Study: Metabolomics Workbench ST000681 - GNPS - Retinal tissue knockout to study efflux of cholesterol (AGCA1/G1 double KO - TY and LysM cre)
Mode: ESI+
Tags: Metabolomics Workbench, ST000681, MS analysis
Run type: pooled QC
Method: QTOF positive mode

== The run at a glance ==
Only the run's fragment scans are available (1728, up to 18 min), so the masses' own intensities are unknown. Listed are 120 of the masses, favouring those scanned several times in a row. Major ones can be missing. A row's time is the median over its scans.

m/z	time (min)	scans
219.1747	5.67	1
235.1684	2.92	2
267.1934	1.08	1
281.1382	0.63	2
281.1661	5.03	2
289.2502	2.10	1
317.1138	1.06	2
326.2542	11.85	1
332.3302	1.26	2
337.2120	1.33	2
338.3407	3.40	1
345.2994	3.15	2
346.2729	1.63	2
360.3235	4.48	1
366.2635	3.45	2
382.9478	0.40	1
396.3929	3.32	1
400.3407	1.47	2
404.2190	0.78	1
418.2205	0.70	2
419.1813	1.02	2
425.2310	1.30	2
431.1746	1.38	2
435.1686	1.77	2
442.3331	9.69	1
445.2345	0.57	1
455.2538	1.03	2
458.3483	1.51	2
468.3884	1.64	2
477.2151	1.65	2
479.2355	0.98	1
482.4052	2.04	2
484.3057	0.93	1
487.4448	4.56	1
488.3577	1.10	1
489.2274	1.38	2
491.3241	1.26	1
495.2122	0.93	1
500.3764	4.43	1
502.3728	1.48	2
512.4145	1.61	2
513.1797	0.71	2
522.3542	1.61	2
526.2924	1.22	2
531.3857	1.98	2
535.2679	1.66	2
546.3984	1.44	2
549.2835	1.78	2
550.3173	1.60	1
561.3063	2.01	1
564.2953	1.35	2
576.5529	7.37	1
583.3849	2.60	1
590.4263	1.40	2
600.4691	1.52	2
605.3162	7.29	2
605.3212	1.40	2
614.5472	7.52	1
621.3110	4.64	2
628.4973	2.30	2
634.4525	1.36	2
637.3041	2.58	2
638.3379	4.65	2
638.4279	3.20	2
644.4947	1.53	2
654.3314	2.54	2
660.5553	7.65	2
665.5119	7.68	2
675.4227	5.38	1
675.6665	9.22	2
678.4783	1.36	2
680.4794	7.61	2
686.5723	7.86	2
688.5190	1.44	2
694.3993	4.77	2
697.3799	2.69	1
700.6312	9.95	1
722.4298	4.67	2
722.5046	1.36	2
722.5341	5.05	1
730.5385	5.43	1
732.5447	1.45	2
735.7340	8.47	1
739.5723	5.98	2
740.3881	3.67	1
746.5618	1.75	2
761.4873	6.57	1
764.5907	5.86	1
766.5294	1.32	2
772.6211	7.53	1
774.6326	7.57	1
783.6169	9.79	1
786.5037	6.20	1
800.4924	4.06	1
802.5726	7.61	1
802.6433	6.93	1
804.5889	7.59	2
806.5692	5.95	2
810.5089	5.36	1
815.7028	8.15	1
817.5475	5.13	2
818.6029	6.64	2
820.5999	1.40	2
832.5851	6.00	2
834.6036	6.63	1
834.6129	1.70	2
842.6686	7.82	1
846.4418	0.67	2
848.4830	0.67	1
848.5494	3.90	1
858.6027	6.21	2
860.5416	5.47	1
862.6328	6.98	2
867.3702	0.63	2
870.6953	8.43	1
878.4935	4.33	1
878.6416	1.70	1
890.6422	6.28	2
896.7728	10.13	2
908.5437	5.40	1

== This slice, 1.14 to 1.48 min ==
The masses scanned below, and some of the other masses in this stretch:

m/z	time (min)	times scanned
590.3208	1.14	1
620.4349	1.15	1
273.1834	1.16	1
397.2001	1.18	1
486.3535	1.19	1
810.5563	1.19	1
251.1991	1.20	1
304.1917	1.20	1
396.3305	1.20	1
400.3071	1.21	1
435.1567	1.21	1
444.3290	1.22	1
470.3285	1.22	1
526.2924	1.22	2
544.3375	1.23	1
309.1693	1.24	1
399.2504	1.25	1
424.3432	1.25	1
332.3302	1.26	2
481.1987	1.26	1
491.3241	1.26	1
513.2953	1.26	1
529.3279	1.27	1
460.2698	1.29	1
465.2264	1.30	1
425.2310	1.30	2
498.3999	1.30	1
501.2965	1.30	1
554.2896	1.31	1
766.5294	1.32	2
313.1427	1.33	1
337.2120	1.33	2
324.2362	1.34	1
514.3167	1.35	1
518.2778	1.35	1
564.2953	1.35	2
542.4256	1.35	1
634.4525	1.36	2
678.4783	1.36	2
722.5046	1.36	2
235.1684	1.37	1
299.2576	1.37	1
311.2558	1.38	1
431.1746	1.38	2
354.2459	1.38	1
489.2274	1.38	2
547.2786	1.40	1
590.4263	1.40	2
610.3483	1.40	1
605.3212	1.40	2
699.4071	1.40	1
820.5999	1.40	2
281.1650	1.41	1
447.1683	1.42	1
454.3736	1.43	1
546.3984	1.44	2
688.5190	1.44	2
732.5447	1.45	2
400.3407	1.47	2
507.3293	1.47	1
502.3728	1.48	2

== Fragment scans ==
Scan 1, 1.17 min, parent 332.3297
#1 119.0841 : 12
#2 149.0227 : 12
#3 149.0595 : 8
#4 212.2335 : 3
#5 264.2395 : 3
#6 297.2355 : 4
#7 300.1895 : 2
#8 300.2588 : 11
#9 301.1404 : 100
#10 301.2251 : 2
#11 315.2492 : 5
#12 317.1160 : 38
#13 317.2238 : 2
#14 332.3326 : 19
Composition C23H42N+; not identified further. A better scan would help confirm this. Much of the strong signal is not assigned to this ion.

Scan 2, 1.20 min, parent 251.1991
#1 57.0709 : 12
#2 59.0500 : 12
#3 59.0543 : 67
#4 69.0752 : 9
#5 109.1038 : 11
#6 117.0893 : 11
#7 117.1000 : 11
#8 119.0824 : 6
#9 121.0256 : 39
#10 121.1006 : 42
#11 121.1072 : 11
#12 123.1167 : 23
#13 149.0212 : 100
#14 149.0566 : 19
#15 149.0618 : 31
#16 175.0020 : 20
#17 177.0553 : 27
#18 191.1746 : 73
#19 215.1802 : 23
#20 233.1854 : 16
Small ions: 123.1167 C9H15+, 121.1006 C9H13+, 59.0500 C3H7O+, 57.0709 C4H9+. No confident formula. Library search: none.

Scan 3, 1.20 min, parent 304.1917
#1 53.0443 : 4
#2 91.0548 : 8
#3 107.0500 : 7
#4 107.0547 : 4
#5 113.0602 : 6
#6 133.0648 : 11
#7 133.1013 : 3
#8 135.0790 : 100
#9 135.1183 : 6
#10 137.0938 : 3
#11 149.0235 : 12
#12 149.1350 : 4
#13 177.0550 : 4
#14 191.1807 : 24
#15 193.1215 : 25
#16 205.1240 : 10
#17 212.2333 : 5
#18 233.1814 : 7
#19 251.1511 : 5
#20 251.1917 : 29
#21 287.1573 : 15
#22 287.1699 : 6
Tentative composition C18H26NO3+. A better scan would help confirm this.

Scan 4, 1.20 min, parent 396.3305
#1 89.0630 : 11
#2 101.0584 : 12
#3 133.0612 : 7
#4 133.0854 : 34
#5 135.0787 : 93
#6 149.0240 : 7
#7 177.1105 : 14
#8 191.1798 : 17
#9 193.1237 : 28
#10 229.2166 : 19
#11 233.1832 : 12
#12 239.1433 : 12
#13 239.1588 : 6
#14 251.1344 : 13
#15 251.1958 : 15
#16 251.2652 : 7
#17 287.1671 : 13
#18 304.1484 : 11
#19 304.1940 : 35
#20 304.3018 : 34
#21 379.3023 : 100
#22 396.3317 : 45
Losses from the precursor: NH3 to 379.3023. No confident formula. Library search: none.

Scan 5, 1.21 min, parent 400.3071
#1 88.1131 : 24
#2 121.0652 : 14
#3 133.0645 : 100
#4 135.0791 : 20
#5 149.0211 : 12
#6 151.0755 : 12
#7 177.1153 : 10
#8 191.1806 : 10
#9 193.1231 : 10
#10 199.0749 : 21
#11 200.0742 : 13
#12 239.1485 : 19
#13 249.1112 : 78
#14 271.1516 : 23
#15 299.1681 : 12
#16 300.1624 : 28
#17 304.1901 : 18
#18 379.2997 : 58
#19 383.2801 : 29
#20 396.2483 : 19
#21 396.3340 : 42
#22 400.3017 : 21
Tentative composition C22H42NO5+. This spectrum alone may not be enough to confirm it.

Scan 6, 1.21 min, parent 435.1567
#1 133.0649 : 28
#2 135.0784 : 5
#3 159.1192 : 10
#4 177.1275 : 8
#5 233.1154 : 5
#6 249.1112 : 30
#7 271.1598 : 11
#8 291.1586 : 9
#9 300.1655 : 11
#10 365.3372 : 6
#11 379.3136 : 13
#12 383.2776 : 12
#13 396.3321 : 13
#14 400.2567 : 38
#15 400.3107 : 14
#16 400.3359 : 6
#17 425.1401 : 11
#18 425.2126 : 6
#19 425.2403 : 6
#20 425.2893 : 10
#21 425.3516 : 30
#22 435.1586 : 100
No confident formula. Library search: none.

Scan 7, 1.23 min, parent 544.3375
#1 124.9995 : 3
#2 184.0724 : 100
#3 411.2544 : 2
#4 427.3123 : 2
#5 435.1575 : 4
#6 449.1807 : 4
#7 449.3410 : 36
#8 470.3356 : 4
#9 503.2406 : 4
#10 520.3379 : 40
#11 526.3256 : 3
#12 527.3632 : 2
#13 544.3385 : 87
Ion C28H51NO7P+, likely [M+H]+ of C28H50NO7P; structure open. (p = 0.89). Likely class: Glycerophospholipids.
Assigned peaks: 544.3385 C28H51NO7P+ precursor; 184.0724 C5H15NO4P+

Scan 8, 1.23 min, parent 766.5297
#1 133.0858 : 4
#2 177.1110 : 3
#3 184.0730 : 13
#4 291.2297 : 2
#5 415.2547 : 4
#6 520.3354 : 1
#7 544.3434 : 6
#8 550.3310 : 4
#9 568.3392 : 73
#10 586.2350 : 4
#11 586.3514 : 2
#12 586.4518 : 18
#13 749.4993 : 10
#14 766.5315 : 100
Tentative composition C39H76NO13+. A better scan would help confirm this.

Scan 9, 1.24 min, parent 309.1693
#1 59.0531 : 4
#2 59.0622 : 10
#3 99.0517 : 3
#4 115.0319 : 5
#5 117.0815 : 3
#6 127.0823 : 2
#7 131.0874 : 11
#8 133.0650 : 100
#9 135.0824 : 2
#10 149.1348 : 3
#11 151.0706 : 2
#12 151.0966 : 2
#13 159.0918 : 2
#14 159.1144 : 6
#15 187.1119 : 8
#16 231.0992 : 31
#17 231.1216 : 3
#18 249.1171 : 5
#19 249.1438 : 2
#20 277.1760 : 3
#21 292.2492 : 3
No confident formula. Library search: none.

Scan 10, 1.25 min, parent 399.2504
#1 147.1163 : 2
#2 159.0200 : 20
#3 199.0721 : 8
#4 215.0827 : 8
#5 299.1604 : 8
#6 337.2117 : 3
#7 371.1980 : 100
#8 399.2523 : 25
Tentative composition C18H40O7P+. A better scan would help confirm this. Much of the strong signal is not assigned to this ion.

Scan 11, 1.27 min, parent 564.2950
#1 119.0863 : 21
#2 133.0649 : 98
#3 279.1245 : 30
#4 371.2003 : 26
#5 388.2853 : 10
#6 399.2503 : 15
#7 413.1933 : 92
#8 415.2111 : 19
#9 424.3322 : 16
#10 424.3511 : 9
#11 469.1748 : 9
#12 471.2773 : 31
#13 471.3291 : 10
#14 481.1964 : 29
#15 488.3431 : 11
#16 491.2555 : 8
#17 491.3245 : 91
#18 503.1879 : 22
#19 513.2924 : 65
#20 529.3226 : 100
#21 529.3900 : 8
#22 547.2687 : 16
Losses from the precursor: NH3 to 547.2687. Small ions: 119.0863 C9H11+. No confident formula. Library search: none.

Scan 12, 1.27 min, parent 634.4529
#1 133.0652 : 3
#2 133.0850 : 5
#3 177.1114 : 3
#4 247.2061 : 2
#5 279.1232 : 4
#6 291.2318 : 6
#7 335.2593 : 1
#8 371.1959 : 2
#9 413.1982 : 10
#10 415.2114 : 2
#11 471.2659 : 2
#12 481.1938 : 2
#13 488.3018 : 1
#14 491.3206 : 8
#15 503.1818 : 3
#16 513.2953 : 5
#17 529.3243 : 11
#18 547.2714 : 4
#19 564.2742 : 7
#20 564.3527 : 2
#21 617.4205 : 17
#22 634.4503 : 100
Tentative composition C33H64NO10+.

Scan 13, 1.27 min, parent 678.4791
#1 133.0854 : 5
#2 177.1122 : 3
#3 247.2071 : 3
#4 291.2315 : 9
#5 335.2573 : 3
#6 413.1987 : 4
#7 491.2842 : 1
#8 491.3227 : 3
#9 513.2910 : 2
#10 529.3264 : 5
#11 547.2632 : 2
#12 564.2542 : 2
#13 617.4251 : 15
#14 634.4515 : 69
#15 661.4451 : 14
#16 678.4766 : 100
Tentative composition C35H68NO11+. (p = 0.65).
Assigned peaks: 678.4766 C35H68NO11+ precursor; 634.4515 C33H64NO10+ loss of C2H4O; 617.4251 C33H61O10+ loss of C2H7NO; 491.3227 C25H47O9+; 413.1987 C17H33O11+; 291.2315 C19H31O2+; 177.1122 C8H17O4+; 133.0854 C6H13O3+

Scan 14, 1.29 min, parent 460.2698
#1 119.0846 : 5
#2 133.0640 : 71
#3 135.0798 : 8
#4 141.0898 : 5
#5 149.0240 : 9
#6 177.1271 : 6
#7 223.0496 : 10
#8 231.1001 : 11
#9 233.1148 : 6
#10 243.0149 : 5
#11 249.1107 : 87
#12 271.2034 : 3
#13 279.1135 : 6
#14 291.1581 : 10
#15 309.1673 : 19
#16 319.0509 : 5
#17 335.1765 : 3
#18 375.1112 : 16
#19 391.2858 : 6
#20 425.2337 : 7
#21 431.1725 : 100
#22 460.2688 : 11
Ion C26H38NO6+, likely [M+NH4]+ of C26H34O6; structure open. (p = 0.75).
Assigned peaks: 460.2688 C26H38NO6+ precursor; 425.2337 C26H33O5+ loss of H2O + NH3; 309.1673 C17H25O5+; 291.1581 C17H23O4+; 249.1107 C14H17O4+; 231.1001 C14H15O3+; 177.1271 C12H17O+; 149.0240 C8H5O3+; 141.0898 C8H13O2+; 135.0798 C9H11O+; 133.0640 C9H9O+; 119.0846 C9H11+

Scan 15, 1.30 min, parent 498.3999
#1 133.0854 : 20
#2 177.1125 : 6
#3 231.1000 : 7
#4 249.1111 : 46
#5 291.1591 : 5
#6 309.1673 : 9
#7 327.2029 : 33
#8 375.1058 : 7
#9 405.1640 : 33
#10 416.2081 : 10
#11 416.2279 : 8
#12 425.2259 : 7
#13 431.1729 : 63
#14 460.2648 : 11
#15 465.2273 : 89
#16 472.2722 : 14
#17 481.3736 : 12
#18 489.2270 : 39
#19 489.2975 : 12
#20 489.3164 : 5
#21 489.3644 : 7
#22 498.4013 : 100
Tentative composition C25H56NO8+. This spectrum alone may not be enough to confirm it. Much of the strong signal is not assigned to this ion.

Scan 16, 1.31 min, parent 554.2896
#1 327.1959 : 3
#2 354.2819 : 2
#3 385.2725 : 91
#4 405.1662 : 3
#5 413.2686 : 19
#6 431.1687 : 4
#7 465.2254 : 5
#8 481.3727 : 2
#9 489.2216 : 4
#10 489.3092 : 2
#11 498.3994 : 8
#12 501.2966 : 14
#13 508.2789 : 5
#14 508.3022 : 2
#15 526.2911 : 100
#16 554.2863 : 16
Losses from the precursor: CO to 526.2911, C2H8NO4P to 413.2686. No confident formula. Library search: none.

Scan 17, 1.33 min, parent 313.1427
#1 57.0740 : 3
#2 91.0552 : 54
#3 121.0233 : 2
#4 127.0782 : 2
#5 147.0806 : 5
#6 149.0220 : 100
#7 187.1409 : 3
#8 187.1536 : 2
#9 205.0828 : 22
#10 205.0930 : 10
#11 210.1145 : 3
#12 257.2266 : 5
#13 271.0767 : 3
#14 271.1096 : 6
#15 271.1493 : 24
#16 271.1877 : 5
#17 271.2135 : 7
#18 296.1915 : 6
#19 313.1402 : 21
Composition C19H21O4+; not identified further. A better scan would help confirm this.

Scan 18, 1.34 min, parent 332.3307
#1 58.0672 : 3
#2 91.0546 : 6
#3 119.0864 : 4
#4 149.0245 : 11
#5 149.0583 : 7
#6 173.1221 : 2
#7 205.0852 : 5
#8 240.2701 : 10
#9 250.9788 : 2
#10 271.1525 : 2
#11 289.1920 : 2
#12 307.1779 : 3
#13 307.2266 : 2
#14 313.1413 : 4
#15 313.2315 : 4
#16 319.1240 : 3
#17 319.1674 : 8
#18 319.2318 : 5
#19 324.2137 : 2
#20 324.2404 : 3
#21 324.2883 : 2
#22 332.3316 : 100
Tentative composition C23H42N+.

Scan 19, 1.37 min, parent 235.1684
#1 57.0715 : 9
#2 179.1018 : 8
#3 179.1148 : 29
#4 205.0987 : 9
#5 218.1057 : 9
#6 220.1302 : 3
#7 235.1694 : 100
Ion C15H23O2+, likely [M+H]+ of C15H22O2; structure open.

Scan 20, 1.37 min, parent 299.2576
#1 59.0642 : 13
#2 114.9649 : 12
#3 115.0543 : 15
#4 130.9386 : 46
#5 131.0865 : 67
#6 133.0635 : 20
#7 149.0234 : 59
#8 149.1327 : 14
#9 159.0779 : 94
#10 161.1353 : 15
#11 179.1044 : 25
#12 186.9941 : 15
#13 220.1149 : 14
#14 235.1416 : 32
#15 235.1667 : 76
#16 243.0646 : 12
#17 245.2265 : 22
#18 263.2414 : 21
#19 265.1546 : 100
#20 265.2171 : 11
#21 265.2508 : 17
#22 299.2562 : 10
Tentative composition C18H35O3+. This spectrum alone may not be enough to confirm it. Much of the strong signal is not assigned to this ion.

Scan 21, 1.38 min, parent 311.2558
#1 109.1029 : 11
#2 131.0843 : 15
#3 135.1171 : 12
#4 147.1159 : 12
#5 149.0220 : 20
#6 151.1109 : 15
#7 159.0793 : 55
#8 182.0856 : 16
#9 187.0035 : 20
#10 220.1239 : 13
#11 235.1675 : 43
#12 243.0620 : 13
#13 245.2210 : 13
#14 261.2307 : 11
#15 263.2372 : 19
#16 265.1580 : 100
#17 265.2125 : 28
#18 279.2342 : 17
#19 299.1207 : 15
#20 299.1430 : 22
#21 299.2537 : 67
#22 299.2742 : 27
Losses from the precursor: C2H6O to 265.2125. No confident formula. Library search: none.

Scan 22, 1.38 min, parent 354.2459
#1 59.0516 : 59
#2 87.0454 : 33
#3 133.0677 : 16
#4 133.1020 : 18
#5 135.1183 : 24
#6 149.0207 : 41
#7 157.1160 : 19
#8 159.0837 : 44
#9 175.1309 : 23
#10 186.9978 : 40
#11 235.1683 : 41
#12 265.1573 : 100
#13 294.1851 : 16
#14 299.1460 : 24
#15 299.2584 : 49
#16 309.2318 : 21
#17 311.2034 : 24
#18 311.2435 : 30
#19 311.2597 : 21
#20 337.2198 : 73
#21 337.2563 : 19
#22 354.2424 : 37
Losses from the precursor: NH3 to 337.2198. Small ions: 133.1020 C10H13+. No confident formula. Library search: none.

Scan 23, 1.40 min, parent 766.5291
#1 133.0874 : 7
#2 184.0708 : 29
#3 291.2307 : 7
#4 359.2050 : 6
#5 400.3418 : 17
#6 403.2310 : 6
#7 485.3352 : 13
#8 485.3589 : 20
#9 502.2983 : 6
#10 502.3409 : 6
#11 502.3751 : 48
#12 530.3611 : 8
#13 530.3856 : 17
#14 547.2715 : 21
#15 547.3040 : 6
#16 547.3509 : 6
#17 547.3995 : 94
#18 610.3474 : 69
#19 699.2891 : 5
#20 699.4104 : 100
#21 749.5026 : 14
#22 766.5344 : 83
Tentative composition C39H76NO13+. A better scan would help confirm this.

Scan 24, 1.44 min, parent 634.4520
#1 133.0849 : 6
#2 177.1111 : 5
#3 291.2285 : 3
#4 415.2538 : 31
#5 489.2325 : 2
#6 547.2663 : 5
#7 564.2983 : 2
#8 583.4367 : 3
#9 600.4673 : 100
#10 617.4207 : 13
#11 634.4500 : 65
Tentative composition C33H64NO10+. A better scan would help confirm this.

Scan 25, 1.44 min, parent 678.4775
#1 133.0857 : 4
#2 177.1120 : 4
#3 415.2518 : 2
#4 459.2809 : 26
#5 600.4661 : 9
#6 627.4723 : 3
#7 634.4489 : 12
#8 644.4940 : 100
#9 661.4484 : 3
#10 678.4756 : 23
Tentative composition C35H68NO11+. A better scan would help confirm this. Much of the strong signal is not assigned to this ion.

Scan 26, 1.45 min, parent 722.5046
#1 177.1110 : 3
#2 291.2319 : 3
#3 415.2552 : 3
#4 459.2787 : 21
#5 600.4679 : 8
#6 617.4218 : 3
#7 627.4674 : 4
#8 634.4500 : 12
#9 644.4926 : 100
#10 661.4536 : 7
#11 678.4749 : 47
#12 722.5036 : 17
Tentative composition C37H72NO12+. A better scan would help confirm this.

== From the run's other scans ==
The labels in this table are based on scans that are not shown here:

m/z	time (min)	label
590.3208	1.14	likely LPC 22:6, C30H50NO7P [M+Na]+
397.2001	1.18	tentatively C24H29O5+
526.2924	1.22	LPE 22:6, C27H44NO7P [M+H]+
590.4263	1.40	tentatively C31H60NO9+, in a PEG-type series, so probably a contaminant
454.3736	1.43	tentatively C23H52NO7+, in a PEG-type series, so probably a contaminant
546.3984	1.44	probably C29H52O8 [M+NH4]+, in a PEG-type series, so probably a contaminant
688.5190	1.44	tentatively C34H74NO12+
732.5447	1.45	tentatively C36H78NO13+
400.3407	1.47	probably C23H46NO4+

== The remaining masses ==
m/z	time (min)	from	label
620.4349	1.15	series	probably a PEG-type polymer or detergent, one of a series with steps of C2H4O
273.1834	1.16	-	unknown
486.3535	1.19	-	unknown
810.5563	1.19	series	probably a PEG-type polymer or detergent, one of a series with steps of C2H4O
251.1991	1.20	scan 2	unknown
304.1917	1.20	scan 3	tentatively C18H26NO3+
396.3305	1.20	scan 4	unknown
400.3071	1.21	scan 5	tentatively C22H42NO5+
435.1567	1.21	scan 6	unknown
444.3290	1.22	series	probably a PEG-type polymer or detergent, one of a series with steps of C2H4O
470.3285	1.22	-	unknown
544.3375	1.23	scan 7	probably C28H50NO7P [M+H]+
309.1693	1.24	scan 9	unknown
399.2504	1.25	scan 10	tentatively C18H40O7P+ (the spectrum may be mixed)
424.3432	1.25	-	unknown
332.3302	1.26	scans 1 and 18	probably C23H42N+ (the spectrum may be mixed)
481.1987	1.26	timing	probably [M+K]+ of the molecule that gives 460.2698 (C26H34O6)
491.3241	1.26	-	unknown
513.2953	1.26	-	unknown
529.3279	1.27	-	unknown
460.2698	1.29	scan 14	probably C26H34O6 [M+NH4]+
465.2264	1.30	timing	probably [M+Na]+ of the molecule that gives 460.2698 (C26H34O6)
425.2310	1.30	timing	probably [M+H-H2O]+ of the molecule that gives 460.2698 (C26H34O6)
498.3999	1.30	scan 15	tentatively C25H56NO8+ (the spectrum may be mixed), in a PEG-type series, so probably a contaminant
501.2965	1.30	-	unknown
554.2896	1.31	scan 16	unknown
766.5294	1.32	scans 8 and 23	tentatively C39H76NO13+, in a PEG-type series, so probably a contaminant
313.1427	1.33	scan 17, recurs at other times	probably C19H21O4+ (perhaps background, or a peak's tail)
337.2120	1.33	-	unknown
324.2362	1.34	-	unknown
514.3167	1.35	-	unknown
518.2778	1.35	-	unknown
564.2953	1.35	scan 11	unknown
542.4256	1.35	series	probably a PEG-type polymer or detergent, one of a series with steps of C2H4O
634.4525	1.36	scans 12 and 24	tentatively C33H64NO10+, in a PEG-type series, so probably a contaminant
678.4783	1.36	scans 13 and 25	tentatively C35H68NO11+, in a PEG-type series, so probably a contaminant
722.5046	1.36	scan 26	tentatively C37H72NO12+, in a PEG-type series, so probably a contaminant
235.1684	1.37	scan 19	probably C15H22O2 [M+H]+
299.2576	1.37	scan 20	tentatively C18H35O3+ (the spectrum may be mixed)
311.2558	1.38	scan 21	unknown
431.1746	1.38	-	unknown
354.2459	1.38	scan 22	unknown
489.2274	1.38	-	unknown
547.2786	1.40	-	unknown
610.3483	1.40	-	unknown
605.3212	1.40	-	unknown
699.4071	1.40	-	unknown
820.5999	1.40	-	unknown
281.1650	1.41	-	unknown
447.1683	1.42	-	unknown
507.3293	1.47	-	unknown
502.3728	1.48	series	probably a PEG-type polymer or detergent, one of a series with steps of C2H4O

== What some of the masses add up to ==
- At 1.29 min, 4 masses probably come from one molecule, C26H34O6: 460.2698 [M+NH4]+, 465.2264 [M+Na]+, 481.1987 [M+K]+ and 425.2310 [M+H-H2O]+.